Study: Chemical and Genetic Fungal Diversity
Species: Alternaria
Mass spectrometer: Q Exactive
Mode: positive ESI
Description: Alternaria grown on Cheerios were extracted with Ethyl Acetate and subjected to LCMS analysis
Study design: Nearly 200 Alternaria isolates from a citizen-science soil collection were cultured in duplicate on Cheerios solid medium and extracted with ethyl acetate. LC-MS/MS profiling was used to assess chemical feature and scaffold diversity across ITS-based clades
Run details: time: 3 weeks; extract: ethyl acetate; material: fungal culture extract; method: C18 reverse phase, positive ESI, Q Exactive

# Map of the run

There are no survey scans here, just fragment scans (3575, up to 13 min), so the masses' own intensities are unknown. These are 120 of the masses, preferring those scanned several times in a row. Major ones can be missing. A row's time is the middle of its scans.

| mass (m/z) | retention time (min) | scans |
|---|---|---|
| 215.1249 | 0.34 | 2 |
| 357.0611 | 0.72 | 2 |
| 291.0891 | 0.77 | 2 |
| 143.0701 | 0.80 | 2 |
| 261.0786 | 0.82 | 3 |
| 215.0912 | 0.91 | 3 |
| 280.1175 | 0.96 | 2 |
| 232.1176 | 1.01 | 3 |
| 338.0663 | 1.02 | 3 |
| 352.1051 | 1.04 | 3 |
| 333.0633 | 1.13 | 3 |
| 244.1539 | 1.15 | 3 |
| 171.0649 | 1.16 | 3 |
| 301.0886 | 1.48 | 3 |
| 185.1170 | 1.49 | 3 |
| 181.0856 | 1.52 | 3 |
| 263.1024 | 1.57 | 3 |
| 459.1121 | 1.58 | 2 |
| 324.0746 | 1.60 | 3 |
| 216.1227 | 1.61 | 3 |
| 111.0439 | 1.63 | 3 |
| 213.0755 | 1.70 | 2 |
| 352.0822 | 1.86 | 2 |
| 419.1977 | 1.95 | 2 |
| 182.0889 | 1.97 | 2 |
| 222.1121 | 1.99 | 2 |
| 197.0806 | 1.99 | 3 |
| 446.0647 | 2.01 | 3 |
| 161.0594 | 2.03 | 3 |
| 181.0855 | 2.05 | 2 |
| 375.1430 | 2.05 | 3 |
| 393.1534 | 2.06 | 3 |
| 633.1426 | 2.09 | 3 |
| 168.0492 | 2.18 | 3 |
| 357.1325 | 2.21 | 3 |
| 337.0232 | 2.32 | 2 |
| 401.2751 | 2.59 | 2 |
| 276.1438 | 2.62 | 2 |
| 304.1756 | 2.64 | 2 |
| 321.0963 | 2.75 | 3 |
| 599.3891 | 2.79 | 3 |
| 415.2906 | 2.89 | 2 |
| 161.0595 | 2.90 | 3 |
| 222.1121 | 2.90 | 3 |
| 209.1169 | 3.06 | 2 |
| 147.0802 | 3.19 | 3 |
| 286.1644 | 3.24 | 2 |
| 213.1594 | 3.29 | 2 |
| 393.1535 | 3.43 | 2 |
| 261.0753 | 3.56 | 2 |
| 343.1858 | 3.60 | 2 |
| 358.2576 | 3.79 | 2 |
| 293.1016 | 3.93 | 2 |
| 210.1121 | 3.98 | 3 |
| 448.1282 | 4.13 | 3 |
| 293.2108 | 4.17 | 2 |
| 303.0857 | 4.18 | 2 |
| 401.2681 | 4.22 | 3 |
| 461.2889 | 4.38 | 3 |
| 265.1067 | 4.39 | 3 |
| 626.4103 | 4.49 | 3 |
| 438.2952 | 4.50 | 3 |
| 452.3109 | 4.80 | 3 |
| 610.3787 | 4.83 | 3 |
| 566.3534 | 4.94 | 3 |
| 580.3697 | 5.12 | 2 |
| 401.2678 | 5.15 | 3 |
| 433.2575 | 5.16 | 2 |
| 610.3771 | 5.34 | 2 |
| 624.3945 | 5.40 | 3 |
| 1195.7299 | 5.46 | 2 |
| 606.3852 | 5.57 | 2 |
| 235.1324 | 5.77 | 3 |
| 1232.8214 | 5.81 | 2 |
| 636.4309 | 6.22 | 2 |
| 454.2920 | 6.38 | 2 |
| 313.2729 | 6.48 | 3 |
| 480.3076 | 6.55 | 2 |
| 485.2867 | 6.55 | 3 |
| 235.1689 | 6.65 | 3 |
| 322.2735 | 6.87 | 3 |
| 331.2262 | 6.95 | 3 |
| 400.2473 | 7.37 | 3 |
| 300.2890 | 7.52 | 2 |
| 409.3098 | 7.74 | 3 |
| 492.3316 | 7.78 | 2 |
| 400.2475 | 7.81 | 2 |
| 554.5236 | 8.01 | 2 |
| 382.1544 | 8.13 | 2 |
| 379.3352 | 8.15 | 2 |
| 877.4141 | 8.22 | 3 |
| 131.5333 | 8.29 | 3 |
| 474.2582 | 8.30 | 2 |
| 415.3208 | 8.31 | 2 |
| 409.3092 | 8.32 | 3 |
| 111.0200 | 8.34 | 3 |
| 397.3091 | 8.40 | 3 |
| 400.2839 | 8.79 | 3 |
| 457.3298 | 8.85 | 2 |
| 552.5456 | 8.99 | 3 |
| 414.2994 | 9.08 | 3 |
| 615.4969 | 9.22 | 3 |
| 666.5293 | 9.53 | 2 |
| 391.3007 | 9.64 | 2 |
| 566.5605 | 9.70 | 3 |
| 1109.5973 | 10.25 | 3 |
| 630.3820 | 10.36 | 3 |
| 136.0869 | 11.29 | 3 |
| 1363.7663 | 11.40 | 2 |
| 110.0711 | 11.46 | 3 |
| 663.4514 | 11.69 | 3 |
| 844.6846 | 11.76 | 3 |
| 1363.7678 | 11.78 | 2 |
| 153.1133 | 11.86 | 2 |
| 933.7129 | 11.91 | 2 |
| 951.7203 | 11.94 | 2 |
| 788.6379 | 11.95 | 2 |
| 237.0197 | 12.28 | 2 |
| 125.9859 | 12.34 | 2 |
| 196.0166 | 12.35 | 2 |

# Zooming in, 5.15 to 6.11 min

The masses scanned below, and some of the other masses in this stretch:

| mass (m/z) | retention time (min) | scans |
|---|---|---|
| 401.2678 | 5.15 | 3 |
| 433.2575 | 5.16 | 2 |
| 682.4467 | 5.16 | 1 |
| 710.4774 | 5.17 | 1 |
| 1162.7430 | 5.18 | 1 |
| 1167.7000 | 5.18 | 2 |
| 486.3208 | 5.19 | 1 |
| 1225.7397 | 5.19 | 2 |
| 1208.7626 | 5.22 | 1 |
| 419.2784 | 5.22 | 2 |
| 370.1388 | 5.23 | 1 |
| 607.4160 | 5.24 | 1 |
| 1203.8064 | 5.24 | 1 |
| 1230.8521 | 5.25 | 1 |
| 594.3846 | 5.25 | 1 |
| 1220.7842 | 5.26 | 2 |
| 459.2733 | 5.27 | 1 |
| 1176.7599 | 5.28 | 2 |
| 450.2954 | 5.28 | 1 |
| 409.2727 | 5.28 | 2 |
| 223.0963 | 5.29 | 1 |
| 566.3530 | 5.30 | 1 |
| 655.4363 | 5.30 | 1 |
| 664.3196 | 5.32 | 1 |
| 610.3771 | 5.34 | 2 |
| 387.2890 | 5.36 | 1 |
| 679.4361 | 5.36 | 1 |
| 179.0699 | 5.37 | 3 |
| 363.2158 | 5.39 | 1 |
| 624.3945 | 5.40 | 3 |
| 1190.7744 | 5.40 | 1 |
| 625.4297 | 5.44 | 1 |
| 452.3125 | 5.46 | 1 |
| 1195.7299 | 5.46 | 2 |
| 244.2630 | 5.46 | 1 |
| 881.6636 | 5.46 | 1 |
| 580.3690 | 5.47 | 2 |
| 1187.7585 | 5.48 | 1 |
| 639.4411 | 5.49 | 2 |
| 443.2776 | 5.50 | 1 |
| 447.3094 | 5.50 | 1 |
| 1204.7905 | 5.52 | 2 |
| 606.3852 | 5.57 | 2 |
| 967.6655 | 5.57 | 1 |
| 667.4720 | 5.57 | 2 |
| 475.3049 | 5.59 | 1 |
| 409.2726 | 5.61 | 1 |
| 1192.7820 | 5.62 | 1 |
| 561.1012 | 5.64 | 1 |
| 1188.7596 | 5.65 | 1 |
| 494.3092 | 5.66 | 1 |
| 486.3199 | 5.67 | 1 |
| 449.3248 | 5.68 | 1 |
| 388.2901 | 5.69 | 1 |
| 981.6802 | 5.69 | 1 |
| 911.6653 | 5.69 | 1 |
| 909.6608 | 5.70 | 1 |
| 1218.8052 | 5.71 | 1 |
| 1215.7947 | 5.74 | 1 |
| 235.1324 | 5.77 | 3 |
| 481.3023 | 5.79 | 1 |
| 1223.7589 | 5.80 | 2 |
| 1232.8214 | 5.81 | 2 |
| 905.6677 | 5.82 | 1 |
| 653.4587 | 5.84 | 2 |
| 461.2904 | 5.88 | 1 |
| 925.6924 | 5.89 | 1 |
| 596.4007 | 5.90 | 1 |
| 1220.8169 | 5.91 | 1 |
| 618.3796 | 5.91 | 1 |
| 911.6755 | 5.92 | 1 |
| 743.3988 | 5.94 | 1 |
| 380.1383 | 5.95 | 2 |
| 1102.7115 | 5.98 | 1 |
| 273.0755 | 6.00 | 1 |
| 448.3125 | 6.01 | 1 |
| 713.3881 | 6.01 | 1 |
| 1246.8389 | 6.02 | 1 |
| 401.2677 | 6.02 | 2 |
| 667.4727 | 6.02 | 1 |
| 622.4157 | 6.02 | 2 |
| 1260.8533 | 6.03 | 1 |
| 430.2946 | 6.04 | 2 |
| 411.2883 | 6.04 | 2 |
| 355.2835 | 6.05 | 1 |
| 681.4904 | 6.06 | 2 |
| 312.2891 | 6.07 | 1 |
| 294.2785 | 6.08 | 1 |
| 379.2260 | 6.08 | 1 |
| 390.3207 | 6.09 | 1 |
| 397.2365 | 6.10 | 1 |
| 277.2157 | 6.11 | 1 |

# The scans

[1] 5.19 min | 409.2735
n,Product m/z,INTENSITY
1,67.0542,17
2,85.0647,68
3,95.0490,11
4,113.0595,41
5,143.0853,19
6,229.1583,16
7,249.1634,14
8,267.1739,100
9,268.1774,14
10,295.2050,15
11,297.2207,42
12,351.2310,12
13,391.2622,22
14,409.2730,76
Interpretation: Ion formula probably C27H37O3+.

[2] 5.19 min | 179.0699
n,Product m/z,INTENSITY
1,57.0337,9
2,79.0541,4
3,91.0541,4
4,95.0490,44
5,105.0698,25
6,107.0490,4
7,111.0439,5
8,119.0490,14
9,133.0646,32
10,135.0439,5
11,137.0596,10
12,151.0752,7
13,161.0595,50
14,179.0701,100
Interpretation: Assigned product ions: 161.0595 C10H9O2+, 137.0596 C8H9O2+, 133.0646 C9H9O+, 119.0490 C8H7O+, 105.0698 C8H9+, 95.0490 C6H7O+. Ion C10H11O3+, likely [M+H]+ of C10H10O3; structure open.

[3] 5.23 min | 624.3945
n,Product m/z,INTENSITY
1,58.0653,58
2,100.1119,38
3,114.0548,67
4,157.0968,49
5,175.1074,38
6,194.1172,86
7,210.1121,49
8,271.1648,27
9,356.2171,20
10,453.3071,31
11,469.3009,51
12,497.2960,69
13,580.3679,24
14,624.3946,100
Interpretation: Peaks explained: 497.2960 C24H41N4O7+, 194.1172 C11H16NO2+. Ion C31H54N5O8+, likely [M+H]+ of C31H53N5O8; structure open.

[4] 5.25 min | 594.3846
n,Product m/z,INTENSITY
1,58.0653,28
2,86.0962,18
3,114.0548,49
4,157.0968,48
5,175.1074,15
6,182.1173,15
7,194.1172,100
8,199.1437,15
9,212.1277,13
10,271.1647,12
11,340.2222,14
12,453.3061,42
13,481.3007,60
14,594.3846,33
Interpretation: Fragment formulas: 481.3007 C24H41N4O6+, 194.1172 C11H16NO2+. Ion C30H52N5O7+, likely [M+H]+ of C30H51N5O7; structure open.

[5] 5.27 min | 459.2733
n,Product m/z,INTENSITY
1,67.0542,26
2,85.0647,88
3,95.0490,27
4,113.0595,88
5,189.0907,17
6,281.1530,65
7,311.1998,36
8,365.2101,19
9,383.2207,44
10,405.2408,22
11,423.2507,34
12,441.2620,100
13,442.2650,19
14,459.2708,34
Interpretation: Composition C27H39O6+; not identified further.

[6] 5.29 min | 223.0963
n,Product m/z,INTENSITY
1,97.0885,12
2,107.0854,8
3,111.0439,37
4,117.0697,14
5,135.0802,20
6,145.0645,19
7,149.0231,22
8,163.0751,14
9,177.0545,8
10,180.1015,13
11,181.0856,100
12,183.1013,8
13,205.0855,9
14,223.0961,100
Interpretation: Assigned product ions: 181.0856 C10H13O3+, 149.0231 C8H5O3+, 135.0802 C9H11O+, 111.0439 C6H7O2+. Composition C12H15O4+; not identified further. May be an in-source fragment.

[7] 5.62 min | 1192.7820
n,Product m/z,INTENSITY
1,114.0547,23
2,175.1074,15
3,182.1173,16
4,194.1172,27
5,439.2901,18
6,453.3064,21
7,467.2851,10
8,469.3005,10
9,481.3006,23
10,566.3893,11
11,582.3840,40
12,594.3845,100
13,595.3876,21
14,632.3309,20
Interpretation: Fragments with one fitting formula: 114.0547 C5H8NO2+.

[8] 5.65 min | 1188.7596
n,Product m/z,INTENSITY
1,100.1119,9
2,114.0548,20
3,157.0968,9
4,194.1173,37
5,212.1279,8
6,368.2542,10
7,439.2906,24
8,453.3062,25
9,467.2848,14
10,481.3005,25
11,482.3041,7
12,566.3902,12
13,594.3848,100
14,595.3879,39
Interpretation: Fragments with one fitting formula: 157.0968 C7H13N2O2+, 114.0548 C5H8NO2+, 100.1119 C6H14N+.

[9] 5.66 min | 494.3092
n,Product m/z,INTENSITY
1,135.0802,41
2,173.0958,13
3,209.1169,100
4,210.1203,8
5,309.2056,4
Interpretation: Assigned ions: 209.1169 C12H17O3+, 173.0958 C12H13O+, 135.0802 C9H11O+. [M+NH4]+ of C27H40O7, probably CCCCOCCOCC(O)COc1ccc(C(C)(C)c2ccc(OCC(O)CO)cc2)cc1.
Candidates for C27H40O7 [M+NH4]+, with the chance of each: CCCCOCCOCC(O)COc1ccc(C(C)(C)c2ccc(OCC(O)CO)cc2)cc1 (0.78); other (0.22)

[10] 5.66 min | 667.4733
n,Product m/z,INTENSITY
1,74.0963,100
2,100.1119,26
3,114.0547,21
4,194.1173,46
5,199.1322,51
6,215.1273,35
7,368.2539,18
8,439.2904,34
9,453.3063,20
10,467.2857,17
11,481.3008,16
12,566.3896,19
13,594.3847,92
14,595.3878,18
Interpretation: Peaks explained: 594.3847 C30H52N5O7+, 439.2904 C22H39N4O5+, 215.1273 C11H19O4+, 199.1322 C11H19O3+, 194.1173 C11H16NO2+, 74.0963 C4H12N+. Ion formula probably C34H63N6O7+.

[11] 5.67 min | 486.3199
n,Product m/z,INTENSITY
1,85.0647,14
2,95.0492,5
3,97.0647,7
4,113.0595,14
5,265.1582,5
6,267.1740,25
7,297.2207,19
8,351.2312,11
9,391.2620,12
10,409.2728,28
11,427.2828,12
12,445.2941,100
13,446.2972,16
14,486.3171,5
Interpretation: Ion formula probably C29H44NO5+. Another ion of the same compound would help confirm this.

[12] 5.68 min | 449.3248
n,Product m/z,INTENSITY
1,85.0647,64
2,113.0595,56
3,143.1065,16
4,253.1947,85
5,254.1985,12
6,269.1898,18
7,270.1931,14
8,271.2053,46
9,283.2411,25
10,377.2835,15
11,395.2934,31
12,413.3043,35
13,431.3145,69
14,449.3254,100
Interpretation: Fragments: 431.3145 C27H43O4+, 113.0595 C6H9O2+, 85.0647 C5H9O+. Ion formula probably C27H45O5+.

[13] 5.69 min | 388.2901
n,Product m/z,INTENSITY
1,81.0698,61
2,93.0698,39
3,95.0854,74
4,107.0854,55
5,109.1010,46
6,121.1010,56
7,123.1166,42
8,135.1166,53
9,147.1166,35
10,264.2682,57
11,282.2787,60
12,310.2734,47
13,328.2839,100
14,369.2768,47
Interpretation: Fragments with one fitting formula: 135.1166 C10H15+, 121.1010 C9H13+, 107.0854 C8H11+, 95.0854 C7H11+, 81.0698 C6H9+.

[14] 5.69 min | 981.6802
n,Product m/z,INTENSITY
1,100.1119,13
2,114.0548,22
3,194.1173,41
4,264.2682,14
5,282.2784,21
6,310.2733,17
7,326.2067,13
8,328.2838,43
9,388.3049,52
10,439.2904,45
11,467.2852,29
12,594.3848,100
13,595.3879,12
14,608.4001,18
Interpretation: Fragments with one fitting formula: 114.0548 C5H8NO2+, 100.1119 C6H14N+.

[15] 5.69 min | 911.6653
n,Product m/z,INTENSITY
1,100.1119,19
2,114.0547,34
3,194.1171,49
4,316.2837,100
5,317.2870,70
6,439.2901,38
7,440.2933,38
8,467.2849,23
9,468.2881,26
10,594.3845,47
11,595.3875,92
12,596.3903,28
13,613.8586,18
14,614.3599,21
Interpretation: Fragments with one fitting formula: 114.0547 C5H8NO2+, 100.1119 C6H14N+.

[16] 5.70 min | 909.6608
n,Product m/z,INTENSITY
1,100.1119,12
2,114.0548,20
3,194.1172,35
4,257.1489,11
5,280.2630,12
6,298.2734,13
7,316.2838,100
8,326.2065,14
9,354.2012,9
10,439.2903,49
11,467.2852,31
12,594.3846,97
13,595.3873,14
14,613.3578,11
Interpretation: Fragments with one fitting formula: 114.0548 C5H8NO2+, 100.1119 C6H14N+.

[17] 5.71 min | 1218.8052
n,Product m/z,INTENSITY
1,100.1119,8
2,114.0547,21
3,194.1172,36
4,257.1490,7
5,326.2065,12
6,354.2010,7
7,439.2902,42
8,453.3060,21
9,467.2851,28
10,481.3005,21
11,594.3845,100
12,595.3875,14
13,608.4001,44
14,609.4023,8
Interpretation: Fragments with one fitting formula: 114.0547 C5H8NO2+, 100.1119 C6H14N+.

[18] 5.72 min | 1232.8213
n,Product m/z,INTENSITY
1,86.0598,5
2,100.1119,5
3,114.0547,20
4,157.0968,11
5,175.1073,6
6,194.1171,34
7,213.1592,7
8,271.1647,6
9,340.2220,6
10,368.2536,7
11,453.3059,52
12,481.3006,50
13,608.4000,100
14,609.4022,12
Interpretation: Composition C62H110N11O14+; not identified further. Another ion of the same compound would help confirm this.

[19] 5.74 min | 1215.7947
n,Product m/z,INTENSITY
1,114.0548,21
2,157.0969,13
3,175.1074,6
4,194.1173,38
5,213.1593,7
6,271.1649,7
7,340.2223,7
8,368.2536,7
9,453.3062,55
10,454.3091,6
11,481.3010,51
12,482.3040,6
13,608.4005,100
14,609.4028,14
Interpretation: Peaks explained: 213.1593 C11H21N2O2+, 194.1173 C11H16NO2+, 157.0969 C7H13N2O2+, 114.0548 C5H8NO2+. Composition C62H107N10O14+; not identified further.

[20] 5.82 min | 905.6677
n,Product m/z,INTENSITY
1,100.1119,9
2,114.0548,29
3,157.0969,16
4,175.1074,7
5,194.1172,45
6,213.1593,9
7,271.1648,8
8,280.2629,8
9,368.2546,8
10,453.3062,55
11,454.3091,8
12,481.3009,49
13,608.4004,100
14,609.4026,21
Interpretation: Fragments with one fitting formula: 157.0969 C7H13N2O2+, 114.0548 C5H8NO2+, 100.1119 C6H14N+.

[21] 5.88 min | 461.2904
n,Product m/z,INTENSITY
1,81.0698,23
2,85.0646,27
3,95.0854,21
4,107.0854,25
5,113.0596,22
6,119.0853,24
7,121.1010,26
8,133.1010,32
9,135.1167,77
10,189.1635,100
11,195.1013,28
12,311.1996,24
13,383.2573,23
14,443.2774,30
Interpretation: Peaks explained: 443.2774 C27H39O5+, 195.1013 C11H15O3+, 189.1635 C14H21+, 135.1167 C10H15+, 133.1010 C10H13+, 85.0646 C5H9O+. Ion C27H41O6+, likely [M+H]+ of C27H40O6; structure open.

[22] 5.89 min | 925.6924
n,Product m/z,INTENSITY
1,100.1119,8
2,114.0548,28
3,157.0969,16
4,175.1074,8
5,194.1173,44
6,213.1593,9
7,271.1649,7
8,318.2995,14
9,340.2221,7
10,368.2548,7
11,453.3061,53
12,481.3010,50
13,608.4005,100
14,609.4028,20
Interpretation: Fragments with one fitting formula: 157.0969 C7H13N2O2+, 114.0548 C5H8NO2+, 100.1119 C6H14N+.

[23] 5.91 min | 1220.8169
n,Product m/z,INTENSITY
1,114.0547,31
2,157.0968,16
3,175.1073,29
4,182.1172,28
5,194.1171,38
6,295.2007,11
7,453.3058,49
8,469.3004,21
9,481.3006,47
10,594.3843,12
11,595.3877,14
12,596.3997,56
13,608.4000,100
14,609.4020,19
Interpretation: Fragments with one fitting formula: 157.0968 C7H13N2O2+, 114.0547 C5H8NO2+.

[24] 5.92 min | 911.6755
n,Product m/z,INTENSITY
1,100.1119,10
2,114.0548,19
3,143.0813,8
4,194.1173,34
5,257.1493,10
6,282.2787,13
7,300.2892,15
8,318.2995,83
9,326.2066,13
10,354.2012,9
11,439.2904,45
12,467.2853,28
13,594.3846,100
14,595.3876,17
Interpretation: Fragments with one fitting formula: 143.0813 C6H11N2O2+, 114.0548 C5H8NO2+, 100.1119 C6H14N+.

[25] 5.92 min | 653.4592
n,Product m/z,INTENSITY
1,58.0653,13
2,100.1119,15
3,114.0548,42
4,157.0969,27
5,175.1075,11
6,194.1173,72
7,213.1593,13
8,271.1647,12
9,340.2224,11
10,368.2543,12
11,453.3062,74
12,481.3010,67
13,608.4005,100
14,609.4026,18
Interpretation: Ion formula probably C33H61N6O7+.

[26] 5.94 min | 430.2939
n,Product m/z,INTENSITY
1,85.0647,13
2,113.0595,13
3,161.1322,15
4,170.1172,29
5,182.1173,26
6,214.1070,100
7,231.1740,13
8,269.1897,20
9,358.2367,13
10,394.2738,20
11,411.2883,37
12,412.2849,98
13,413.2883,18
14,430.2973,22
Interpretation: [M+H]+ of C26H39NO4, probably CCC(C)c1c(O)c(C(=O)C2C3C(C)CC(C)CC3C=CC2C2(C)OC2C)c(O)n1C.
Candidates for C26H39NO4 [M+H]+, with the chance of each: CCC(C)c1c(O)c(C(=O)C2C3C(C)CC(C)CC3C=CC2C2(C)OC2C)c(O)n1C (0.72); C=C(C(C)O)C1C=CC2CC(C)CC(C)C2C1C(O)=C1C(=O)C(C(C)CC)N(C)C1=O (0.08); CC1=CC2CC(C)CC(C)C2C(C(=O)C2=C(O)C(C(C)C)N(C)C2=O)C1C1(C)OC1C (0.03); other (0.17)

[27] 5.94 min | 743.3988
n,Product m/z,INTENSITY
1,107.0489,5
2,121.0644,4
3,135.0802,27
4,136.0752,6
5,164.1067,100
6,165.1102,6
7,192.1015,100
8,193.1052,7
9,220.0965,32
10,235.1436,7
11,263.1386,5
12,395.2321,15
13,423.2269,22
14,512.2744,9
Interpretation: Ion formula probably C42H55N4O8+.

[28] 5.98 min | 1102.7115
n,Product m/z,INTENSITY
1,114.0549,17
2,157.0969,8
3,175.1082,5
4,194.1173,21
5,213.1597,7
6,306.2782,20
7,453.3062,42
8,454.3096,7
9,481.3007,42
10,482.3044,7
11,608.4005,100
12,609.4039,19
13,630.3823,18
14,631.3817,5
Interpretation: Fragments with one fitting formula: 157.0969 C7H13N2O2+, 114.0549 C5H8NO2+.

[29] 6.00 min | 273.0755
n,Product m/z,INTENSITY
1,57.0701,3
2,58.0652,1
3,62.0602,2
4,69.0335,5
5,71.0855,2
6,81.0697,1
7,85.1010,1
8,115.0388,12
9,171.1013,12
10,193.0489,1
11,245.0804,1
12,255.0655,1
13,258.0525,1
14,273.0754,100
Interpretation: Ion C15H13O5+, likely [M+H]+ of C15H12O5; structure open.

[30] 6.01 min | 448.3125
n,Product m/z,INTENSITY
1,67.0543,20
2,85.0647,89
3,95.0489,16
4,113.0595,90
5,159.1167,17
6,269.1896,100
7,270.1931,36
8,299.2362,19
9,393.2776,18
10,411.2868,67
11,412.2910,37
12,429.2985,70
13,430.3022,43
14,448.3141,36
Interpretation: Ion formula probably C27H43O5+. The selected precursor is its M+1 isotope peak.

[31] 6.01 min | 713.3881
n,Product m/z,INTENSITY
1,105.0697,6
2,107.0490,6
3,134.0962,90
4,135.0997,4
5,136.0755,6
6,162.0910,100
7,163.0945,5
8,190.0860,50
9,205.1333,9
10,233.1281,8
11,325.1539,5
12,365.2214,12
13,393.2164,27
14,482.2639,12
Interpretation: Fragment formulas: 162.0910 C10H12NO+, 134.0962 C9H12N+. Ion formula probably C41H53N4O7+.

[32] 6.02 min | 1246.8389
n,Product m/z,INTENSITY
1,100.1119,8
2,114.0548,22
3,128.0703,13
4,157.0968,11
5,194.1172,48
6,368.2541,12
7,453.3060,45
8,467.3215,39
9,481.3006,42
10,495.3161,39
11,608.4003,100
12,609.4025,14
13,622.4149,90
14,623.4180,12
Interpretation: Fragments with one fitting formula: 157.0968 C7H13N2O2+, 128.0703 C6H10NO2+, 114.0548 C5H8NO2+, 100.1119 C6H14N+.

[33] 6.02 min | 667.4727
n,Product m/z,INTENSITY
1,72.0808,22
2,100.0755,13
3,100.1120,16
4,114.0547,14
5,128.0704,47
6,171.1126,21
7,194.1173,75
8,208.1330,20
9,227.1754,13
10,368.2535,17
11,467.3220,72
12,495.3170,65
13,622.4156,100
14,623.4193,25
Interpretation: Ranked ion formulas (unconfirmed): C33H67N2O11+ 0.17. Mass differences fit C2H7N to 622.4156. Fragments with one fitting formula: 171.1126 C8H15N2O2+, 128.0704 C6H10NO2+, 114.0547 C5H8NO2+, 100.1120 C6H14N+, 72.0808 C4H10N+.

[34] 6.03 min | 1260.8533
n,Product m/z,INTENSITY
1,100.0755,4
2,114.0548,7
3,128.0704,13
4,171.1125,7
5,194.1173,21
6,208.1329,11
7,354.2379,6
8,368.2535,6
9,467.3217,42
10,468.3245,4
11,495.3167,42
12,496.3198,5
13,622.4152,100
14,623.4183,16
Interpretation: Ion formula probably C64H114N11O14+.

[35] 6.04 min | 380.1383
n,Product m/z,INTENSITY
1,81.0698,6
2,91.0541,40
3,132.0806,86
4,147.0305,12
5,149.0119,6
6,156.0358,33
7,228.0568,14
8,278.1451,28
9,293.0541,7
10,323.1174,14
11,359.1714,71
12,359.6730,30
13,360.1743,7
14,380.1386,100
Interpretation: Assigned ions: 323.1174 C22H15N2O+, 132.0806 C9H10N+, 91.0541 C7H7+. [M+H]+ of C24H17N3O2; best candidate, uncertain: Benzomalvin B, CN1C(=O)c2ccccc2-n2c(nc3ccccc3c2=O)C1=Cc1ccccc1.
Candidates for C24H17N3O2 [M+H]+, with the chance of each: Benzomalvin B, CN1C(=O)c2ccccc2-n2c(nc3ccccc3c2=O)C1=Cc1ccccc1 (0.61); other (0.39)

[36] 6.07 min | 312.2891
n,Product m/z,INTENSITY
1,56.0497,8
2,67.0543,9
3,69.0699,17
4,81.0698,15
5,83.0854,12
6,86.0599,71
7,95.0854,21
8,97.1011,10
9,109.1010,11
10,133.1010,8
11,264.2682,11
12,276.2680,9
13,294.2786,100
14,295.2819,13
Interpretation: A weak lead: SPB 19:2;O2, C19H37NO2, [M+H]+.

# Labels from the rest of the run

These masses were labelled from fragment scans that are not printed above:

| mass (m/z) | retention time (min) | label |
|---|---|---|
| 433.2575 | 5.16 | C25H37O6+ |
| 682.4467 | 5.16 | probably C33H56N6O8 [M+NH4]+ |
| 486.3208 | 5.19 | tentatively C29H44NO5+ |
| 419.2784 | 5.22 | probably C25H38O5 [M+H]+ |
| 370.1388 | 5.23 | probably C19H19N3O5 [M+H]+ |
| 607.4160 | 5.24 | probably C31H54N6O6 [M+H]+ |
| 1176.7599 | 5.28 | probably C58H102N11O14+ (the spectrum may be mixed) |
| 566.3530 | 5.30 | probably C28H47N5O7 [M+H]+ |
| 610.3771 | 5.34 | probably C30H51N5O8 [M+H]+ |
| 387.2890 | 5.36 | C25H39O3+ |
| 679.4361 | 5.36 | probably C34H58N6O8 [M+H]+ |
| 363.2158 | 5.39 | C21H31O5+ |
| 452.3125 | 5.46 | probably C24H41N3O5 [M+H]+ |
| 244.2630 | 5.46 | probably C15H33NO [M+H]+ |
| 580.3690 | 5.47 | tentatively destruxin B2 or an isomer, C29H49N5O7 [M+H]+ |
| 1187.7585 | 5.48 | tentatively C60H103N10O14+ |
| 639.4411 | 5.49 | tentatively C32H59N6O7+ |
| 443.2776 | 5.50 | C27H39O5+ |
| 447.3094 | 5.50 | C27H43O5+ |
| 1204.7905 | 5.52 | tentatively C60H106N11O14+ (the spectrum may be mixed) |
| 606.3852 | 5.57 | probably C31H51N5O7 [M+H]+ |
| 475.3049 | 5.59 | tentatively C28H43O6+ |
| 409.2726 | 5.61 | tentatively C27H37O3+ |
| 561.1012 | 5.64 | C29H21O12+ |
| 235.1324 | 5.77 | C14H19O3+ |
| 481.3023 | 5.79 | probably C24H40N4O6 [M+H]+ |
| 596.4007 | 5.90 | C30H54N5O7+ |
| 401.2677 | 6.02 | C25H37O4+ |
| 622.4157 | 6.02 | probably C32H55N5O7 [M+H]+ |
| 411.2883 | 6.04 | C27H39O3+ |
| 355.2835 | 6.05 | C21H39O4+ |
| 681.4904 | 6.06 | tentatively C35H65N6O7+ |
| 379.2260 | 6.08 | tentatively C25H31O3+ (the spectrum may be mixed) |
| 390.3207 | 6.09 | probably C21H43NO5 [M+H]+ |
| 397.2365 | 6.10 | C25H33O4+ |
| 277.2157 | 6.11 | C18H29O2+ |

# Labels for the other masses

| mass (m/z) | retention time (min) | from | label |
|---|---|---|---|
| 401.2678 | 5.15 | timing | probably [M+H-H2O]+ of the molecule that gives 419.2784 (C25H38O5) |
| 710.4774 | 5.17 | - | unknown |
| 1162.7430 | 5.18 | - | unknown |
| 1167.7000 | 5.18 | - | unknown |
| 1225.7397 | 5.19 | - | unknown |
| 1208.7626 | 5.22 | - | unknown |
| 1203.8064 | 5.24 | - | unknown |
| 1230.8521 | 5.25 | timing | probably [2M+NH4]+ of the molecule that gives 607.4160 (C31H54N6O6) |
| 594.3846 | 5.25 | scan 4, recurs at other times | probably C30H51N5O7 [M+H]+ (perhaps background, or a peak's tail) |
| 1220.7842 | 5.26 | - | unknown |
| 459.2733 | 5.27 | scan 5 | C27H39O6+ |
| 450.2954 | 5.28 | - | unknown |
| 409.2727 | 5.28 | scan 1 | tentatively C27H37O3+ |
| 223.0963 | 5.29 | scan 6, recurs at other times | C12H15O4+ (perhaps background, or a peak's tail) |
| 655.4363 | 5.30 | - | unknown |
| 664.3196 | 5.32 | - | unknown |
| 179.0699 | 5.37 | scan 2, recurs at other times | probably C10H10O3 [M+H]+ (perhaps background, or a peak's tail) |
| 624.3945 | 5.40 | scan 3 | probably C31H53N5O8 [M+H]+ |
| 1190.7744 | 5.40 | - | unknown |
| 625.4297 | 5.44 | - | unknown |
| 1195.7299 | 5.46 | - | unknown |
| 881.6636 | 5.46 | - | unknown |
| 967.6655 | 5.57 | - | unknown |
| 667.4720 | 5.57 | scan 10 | tentatively C34H63N6O7+ |
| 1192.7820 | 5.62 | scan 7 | unknown |
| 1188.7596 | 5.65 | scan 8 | unknown |
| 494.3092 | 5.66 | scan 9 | likely CCCCOCCOCC(O)COc1ccc(C(C)(C)c2ccc(OCC(O)CO)cc2)cc1, C27H40O7 [M+NH4]+, usually a lab contaminant |
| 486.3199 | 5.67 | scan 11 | tentatively C29H44NO5+ |
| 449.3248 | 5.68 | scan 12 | tentatively C27H45O5+ |
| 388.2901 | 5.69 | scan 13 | unknown |
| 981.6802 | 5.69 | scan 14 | unknown |
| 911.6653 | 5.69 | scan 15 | unknown |
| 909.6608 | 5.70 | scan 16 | unknown |
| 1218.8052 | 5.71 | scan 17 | unknown |
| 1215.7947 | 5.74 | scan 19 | C62H107N10O14+ |
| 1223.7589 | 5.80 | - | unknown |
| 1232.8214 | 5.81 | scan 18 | probably C62H110N11O14+ |
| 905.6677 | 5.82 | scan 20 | unknown |
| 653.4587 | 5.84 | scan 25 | tentatively C33H61N6O7+ |
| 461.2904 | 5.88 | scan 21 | probably C27H40O6 [M+H]+ |
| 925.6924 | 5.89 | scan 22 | unknown |
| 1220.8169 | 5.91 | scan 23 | unknown |
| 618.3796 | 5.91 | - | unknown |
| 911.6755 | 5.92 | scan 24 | unknown |
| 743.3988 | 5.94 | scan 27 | tentatively C42H55N4O8+ |
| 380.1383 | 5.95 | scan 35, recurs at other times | tentatively Benzomalvin B, C24H17N3O2 [M+H]+ (perhaps background, or a peak's tail) |
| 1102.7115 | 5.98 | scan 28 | unknown |
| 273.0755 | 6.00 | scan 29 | probably C15H12O5 [M+H]+ |
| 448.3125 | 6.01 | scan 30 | perhaps an isotope peak of C27H43O5+ |
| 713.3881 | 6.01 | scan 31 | tentatively C41H53N4O7+ |
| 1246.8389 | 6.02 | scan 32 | unknown |
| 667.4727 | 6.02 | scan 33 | unknown |
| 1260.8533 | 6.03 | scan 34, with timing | probably [2M+NH4]+ of the molecule that gives 622.4157 (C32H55N5O7) |
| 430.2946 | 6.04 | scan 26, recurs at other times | likely CCC(C)c1c(O)c(C(=O)C2C3C(C)CC(C)CC3C=CC2C2(C)OC2C)c(O)n1C, C26H39NO4 [M+H]+ (perhaps background, or a peak's tail) |
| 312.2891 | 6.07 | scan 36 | tentatively SPB 19:2;O2, C19H37NO2 [M+H]+ |
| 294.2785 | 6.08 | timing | probably [M+H-H2O]+ of the molecule that gives 312.2891 (tentatively SPB 19:2;O2) |

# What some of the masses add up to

- At 5.22 min, 2 masses probably come from one molecule, C25H38O5: 419.2784 [M+H]+ and 401.2678 [M+H-H2O]+.
- At 5.24 min, 2 masses probably come from one molecule, C31H54N6O6: 607.4160 [M+H]+ and 1230.8521 [2M+NH4]+.
- At 6.02 min, 2 masses probably come from one molecule, C32H55N5O7: 622.4157 [M+H]+ and 1260.8533 [2M+NH4]+.
- At 6.07 min, 2 masses probably come from one molecule, tentatively SPB 19:2;O2 (C19H37NO2): 312.2891 [M+H]+ and 294.2785 [M+H-H2O]+.